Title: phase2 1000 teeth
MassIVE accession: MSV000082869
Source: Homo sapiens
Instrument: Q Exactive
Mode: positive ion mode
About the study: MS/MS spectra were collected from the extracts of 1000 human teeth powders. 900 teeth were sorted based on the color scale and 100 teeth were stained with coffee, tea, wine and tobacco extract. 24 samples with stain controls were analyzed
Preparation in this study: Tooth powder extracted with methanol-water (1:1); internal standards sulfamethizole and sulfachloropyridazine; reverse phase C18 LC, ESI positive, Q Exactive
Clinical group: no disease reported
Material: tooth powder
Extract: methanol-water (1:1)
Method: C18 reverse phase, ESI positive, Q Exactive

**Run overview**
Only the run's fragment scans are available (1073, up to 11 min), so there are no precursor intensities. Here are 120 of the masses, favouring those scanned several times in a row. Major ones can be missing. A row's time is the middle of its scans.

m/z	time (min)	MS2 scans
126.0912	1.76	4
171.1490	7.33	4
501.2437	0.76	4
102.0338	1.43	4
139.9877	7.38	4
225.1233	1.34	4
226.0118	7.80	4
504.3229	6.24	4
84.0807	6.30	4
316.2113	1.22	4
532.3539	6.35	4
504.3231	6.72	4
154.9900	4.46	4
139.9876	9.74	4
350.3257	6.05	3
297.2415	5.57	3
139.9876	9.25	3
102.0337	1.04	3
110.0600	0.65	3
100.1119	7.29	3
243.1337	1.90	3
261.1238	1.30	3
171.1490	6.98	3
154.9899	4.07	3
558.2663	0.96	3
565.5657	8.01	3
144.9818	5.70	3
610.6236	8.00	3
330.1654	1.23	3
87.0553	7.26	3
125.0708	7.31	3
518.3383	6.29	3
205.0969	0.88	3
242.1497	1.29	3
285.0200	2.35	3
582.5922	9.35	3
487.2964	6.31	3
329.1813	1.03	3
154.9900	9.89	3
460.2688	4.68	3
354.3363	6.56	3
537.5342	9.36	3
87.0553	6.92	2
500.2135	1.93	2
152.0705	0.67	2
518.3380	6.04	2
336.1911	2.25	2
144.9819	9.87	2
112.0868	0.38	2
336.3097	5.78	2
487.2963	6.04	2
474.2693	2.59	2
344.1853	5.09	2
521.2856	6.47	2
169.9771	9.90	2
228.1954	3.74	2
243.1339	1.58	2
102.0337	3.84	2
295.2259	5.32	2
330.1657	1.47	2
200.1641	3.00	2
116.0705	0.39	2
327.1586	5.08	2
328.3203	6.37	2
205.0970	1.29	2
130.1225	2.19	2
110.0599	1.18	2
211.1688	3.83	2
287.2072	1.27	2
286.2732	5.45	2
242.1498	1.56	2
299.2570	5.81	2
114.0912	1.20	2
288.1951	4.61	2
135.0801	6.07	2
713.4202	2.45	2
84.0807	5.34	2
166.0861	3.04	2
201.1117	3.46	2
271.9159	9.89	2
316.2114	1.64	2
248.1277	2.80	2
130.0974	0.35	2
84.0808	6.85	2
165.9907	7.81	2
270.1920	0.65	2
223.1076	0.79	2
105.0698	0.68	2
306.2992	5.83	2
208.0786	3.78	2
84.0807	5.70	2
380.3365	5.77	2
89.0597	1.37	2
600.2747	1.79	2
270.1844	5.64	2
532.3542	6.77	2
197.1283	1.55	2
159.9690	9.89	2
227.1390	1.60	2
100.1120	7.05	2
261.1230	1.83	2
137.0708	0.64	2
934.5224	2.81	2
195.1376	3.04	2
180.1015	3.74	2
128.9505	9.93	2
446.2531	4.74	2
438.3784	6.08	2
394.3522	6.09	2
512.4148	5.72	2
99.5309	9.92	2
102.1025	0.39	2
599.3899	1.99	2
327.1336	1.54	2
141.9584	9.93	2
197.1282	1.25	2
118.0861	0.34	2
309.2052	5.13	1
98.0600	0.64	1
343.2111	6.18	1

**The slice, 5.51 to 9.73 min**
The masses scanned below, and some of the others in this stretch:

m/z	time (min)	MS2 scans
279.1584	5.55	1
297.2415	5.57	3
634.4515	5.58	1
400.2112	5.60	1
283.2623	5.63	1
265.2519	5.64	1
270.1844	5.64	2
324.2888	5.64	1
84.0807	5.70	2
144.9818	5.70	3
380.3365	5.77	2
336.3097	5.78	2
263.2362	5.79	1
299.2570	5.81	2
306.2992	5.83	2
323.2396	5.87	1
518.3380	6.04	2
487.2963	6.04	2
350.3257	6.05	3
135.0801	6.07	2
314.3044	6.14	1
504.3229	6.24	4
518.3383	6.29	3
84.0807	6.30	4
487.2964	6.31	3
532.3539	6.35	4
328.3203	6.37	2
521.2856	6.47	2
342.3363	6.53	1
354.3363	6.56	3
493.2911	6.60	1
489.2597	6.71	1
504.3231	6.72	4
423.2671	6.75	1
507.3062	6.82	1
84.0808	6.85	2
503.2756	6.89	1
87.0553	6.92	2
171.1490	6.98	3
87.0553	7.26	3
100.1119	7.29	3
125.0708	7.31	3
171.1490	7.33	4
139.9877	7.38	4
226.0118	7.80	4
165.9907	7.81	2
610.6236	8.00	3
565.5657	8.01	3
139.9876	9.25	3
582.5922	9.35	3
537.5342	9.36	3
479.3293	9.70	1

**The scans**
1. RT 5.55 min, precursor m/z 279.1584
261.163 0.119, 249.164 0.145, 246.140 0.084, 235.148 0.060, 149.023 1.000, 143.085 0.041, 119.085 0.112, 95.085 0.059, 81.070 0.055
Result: C16H23O4+; most likely C16H22O4 as [M+H]+. No structure assigned. Class: Benzene and substituted derivatives.
Candidates for C16H22O4 [M+H]+, with the chance of each: 7% Dibutyl phthalate, CCCCOC(=O)c1ccccc1C(=O)OCCCC | 4% Diisobutyl phthalate, CC(C)COC(=O)c1ccccc1C(=O)OCC(C)C | 3% Octyl hydrogen phthalate, CCCCCCCCOC(=O)c1ccccc1C(=O)O | 86% not listed
Annotated peaks: 81.070 C6H9+ | 95.085 C7H11+ | 119.085 C9H11+ | 143.085 C11H11+ | 149.023 C8H5O3+

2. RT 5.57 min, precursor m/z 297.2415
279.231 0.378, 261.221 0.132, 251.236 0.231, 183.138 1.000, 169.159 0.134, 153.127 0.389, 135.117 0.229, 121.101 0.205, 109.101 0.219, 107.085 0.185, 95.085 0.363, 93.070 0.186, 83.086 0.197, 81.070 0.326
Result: Composition C18H33O3+; not identified further.
Annotated peaks: 81.070 C6H9+ | 83.086 C6H11+ | 93.070 C7H9+ | 95.085 C7H11+ | 107.085 C8H11+ | 109.101 C8H13+ | 121.101 C9H13+ | 135.117 C10H15+ | 153.127 C10H17O+ | 169.159 C11H21O+ | 183.138 C11H19O2+ | 251.236 C17H31O+ (loss of CH2O2) | 261.221 C18H29O+ (loss of 2 H2O) | 279.231 C18H31O2+ (loss of H2O)

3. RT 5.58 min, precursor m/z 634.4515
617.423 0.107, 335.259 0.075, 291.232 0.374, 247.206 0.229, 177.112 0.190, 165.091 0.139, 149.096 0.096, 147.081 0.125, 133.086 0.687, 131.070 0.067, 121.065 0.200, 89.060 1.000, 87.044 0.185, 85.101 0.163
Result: C33H60O10, seen as [M+NH4]+. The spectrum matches Nonoxynol-9, CCCCCCCCCc1ccc(OCCOCCOCCOCCOCCOCCOCCOCCOCCO)cc1 (MSI level 2).
Annotated peaks: 85.101 C6H13+ from *CCCCCC | 87.044 C4H7O2+ | 89.060 C4H9O2+ from *CCOCCO | 121.065 C8H9O+ | 131.070 C6H11O3+ | 133.086 C6H13O3+ from *CCOCCOCCO | 147.081 C10H11O+ | 149.096 C10H13O+ | 165.091 C10H13O2+ | 177.112 C8H17O4+ from *CCOCCOCCOCCO | 247.206 C17H27O+ from *CCOc1ccc(CCCCCCCCC)cc1 | 291.232 C19H31O2+ from *CCOCCOc1ccc(CCCCCCCCC)cc1 | 335.259 C21H35O3+ from *CCOCCOCCOc1ccc(CCCCCCCCC)cc1 | 617.423 C33H61O10+ (loss of NH3)

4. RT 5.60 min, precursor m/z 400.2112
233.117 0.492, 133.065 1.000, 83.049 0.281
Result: C23H30NO5+; most likely C23H26O5 as [M+NH4]+. No structure assigned. Class: Benzene and substituted derivatives.
Annotated peaks: 83.049 C5H7O+ | 133.065 C9H9O+ | 233.117 C14H17O3+

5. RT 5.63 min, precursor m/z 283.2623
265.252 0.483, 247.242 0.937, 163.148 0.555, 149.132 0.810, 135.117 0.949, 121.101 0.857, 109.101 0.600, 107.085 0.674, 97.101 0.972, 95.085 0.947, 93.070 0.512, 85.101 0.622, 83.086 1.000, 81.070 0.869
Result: Composition C18H35O2+; not identified further.
Annotated peaks: 81.070 C6H9+ | 83.086 C6H11+ | 85.101 C6H13+ | 93.070 C7H9+ | 95.085 C7H11+ | 97.101 C7H13+ | 107.085 C8H11+ | 109.101 C8H13+ | 121.101 C9H13+ | 135.117 C10H15+ | 149.132 C11H17+ | 247.242 C18H31+ (loss of 2 H2O) | 265.252 C18H33O+ (loss of H2O)

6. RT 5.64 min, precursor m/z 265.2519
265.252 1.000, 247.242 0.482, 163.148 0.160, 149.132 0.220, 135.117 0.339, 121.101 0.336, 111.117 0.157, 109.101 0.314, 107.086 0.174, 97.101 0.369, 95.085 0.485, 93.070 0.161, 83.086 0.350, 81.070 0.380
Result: Composition C18H33O+; not identified further. Class: Fatty Acyls.
Annotated peaks: 81.070 C6H9+ | 83.086 C6H11+ | 93.070 C7H9+ | 95.085 C7H11+ | 97.101 C7H13+ | 107.086 C8H11+ | 109.101 C8H13+ | 111.117 C8H15+ | 121.101 C9H13+ | 135.117 C10H15+ | 149.132 C11H17+ | 163.148 C12H19+ | 247.242 C18H31+ (loss of H2O) | 265.252 precursor

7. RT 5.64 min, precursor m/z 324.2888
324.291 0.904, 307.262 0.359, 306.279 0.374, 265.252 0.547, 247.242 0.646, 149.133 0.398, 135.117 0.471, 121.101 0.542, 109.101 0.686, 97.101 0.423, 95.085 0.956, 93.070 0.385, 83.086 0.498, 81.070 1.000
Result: Composition C20H38NO2+; not identified further.
Annotated peaks: 81.070 C6H9+ | 83.086 C6H11+ | 93.070 C7H9+ | 95.085 C7H11+ | 97.101 C7H13+ | 109.101 C8H13+ | 121.101 C9H13+ | 135.117 C10H15+ | 149.133 C11H17+ | 247.242 C18H31+ (loss of C2H7NO2) | 265.252 C18H33O+ (loss of C2H5NO) | 306.279 C20H36NO+ (loss of H2O) | 307.262 C20H35O2+ (loss of NH3) | 324.291 precursor

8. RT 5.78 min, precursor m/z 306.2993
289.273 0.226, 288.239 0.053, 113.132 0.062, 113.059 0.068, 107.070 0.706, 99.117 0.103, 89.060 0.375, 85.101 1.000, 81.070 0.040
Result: C17H40NO3+; most likely C17H36O3 as [M+NH4]+. No structure assigned. Class: Organooxygen compounds.
Candidates for C17H36O3 [M+NH4]+, with the chance of each: 16% 2-(2-tridecoxyethoxy)ethanol, CCCCCCCCCCCCCOCCOCCO | 8% 2-[2-(11-methyldodecoxy)ethoxy]ethanol, CC(C)CCCCCCCCCCOCCOCCO | 3% CCC(C)CCCCCCCCCOCCOCCO (in silico) | 73% not listed
Annotated peaks: 81.070 C6H9+ | 85.101 C6H13+ | 99.117 C7H15+ | 107.070 C4H11O3+ | 113.132 C8H17+ | 289.273 C17H37O3+ (loss of NH3)

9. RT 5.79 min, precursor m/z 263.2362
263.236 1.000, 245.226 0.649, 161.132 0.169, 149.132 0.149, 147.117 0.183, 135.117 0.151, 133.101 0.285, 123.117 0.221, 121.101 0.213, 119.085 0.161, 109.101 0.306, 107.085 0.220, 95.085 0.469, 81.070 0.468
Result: Composition C18H31O+; not identified further. Class: Fatty Acyls.
Annotated peaks: 81.070 C6H9+ | 95.085 C7H11+ | 107.085 C8H11+ | 109.101 C8H13+ | 119.085 C9H11+ | 121.101 C9H13+ | 123.117 C9H15+ | 133.101 C10H13+ | 135.117 C10H15+ | 147.117 C11H15+ | 149.132 C11H17+ | 161.132 C12H17+ | 245.226 C18H29+ (loss of H2O) | 263.236 precursor

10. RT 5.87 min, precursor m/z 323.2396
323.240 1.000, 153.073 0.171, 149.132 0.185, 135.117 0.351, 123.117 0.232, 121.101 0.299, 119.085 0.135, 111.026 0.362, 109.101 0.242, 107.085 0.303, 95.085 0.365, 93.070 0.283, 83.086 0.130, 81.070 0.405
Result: Formula only (level 4): C20H34OS, [M+H]+.
Annotated peaks: 81.070 C6H9+ | 83.086 C6H11+ | 93.070 C7H9+ | 95.085 C7H11+ | 107.085 C8H11+ | 109.101 C8H13+ | 111.026 C6H7S+ | 119.085 C9H11+ | 121.101 C9H13+ | 123.117 C9H15+ | 135.117 C10H15+ | 149.132 C11H17+ | 153.073 C9H13S+ | 323.240 precursor

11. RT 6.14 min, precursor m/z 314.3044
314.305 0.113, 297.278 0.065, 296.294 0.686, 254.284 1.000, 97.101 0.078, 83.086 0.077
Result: C19H40NO2+; most likely C19H39NO2 as [M+H]+. No structure assigned. Class: Carboxylic acids and derivatives.
Candidates for C19H39NO2 [M+H]+, with the chance of each: 10% CCCCCCCCCCCCCCC(O)C(C)NC(C)=O (in silico) | 90% not listed
Annotated peaks: 83.086 C6H11+ | 97.101 C7H13+ | 254.284 C17H36N+ (loss of C2H4O2) | 296.294 C19H38NO+ (loss of H2O) | 297.278 C19H37O2+ (loss of NH3) | 314.305 precursor

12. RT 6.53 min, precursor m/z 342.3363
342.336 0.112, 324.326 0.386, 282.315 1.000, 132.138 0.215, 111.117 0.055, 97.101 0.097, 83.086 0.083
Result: C21H44NO2+; most likely C21H43NO2 as [M+H]+. No structure assigned.
Annotated peaks: 83.086 C6H11+ | 97.101 C7H13+ | 111.117 C8H15+ | 132.138 C7H18NO+ | 282.315 C19H40N+ (loss of C2H4O2) | 324.326 C21H42NO+ (loss of H2O) | 342.336 precursor

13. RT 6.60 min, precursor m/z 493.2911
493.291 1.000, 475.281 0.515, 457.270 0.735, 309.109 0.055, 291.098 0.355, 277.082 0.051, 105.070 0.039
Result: Mass differences fit H2O to 475.281, 2 H2O to 457.270. Low-mass fragments fit 105.070 C8H9+. Formula: undetermined. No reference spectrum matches.

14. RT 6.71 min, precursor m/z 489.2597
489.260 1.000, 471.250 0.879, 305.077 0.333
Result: Mass differences fit H2O to 471.250. Formula: undetermined. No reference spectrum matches.

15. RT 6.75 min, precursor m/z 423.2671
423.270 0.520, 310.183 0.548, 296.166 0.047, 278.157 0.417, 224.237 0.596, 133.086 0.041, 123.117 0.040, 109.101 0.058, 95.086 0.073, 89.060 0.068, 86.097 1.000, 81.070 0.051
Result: Formula candidates: C23H39N2O3S+ 0.72. Top candidate: [M+H]+ of C23H38N2O3S. Assuming C23H39N2O3S+: assigned product ions: 310.183 C17H28NO2S+, 296.166 C16H26NO2S+, 278.157 C16H24NOS+, 224.237 C15H30N+, 123.117 C9H15+, 109.101 C8H13+, 95.086 C7H11+, 86.097 C5H12N+, 81.070 C6H9+. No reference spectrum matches.

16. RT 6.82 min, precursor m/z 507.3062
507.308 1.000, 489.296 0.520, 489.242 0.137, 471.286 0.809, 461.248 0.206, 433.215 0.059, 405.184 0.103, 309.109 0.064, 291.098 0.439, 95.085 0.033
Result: Mass differences fit H2O to 489.296, 2 H2O to 471.286. Formula candidates: C27H43N2O7+ 0.64; C30H44NaO5+ 0.16. Top candidate: [M+H]+ of C27H42N2O7. Assuming C27H43N2O7+: assigned product ions: 489.296 C27H41N2O6+, 471.286 C27H39N2O5+, 309.109 C14H17N2O6+, 291.098 C14H15N2O5+, 95.085 C7H11+. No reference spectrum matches.

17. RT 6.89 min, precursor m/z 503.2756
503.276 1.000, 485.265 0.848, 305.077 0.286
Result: Composition C30H40NaO5+; not identified further. Another ion of the same compound would help confirm this.
Annotated peaks: 305.077 C17H14NaO4+ | 485.265 C30H38NaO4+ (loss of H2O) | 503.276 precursor

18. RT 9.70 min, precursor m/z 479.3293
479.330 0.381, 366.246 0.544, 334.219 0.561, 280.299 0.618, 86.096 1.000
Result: Formula candidates: C27H47N2O3S+ 0.83. Top candidate: [M+H]+ of C27H46N2O3S. Assuming C27H47N2O3S+: assigned product ions: 366.246 C21H36NO2S+, 334.219 C20H32NOS+, 280.299 C19H38N+, 86.096 C5H12N+. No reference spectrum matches.

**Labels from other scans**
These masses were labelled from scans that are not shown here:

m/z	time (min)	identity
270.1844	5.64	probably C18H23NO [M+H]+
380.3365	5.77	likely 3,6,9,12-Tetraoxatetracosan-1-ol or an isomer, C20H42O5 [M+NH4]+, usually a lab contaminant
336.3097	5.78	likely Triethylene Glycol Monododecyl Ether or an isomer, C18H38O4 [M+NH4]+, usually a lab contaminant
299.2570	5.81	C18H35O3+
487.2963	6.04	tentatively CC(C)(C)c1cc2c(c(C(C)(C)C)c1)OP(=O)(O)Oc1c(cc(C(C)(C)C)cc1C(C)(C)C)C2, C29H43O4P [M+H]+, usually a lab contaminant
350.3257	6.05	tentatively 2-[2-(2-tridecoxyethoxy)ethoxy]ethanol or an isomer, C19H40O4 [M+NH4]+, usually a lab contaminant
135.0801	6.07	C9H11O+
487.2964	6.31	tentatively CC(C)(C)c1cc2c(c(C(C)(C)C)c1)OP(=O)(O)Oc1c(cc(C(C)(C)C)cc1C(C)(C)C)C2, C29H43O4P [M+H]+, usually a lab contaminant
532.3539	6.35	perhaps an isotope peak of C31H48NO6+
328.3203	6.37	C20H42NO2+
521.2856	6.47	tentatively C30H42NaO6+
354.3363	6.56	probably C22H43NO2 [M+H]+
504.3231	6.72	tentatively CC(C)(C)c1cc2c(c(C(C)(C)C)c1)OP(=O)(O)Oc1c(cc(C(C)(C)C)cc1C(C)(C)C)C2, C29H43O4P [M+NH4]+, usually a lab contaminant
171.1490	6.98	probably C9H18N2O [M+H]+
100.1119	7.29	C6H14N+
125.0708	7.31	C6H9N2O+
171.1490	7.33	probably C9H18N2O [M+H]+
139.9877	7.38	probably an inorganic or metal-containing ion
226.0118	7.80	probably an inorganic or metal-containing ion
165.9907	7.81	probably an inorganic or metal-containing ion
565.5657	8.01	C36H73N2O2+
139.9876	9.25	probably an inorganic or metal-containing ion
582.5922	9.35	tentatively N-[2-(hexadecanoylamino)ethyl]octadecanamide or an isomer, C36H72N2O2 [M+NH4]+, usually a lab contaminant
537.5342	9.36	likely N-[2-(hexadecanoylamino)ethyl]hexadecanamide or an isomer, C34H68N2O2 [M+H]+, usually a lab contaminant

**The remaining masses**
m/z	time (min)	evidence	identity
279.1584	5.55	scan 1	probably C16H22O4 [M+H]+
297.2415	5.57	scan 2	C18H33O3+
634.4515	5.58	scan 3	putatively Nonoxynol-9, C33H60O10 [M+NH4]+, usually a lab contaminant
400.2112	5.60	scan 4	probably C23H26O5 [M+NH4]+
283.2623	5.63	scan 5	C18H35O2+
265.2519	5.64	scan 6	C18H33O+
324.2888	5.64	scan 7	C20H38NO2+
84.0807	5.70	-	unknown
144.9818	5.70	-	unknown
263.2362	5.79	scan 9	C18H31O+
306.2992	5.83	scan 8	probably C17H36O3 [M+NH4]+, in a PEG-type series, so probably a contaminant
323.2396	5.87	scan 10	probably C20H34OS [M+H]+
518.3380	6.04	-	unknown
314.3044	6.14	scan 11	probably C19H39NO2 [M+H]+
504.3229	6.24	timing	probably [M+NH4]+ of the molecule that gives 487.2964 (C29H43O4P), usually a lab contaminant
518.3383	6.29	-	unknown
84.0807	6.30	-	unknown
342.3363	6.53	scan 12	probably C21H43NO2 [M+H]+
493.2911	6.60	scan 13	unknown
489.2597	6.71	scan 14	unknown
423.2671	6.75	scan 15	unknown
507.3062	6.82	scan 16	unknown
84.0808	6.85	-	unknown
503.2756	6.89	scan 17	probably C30H40NaO5+
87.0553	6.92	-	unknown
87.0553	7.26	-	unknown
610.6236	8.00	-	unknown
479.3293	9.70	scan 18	unknown

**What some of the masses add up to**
- At 6.31 min, 2 masses probably come from one molecule, tentatively CC(C)(C)c1cc2c(c(C(C)(C)C)c1)OP(=O)(O)Oc1c(cc(C(C)(C)C)cc1C(C)(C)C)C2 (C29H43O4P), usually a lab contaminant: 487.2964 [M+H]+ and 504.3229 [M+NH4]+.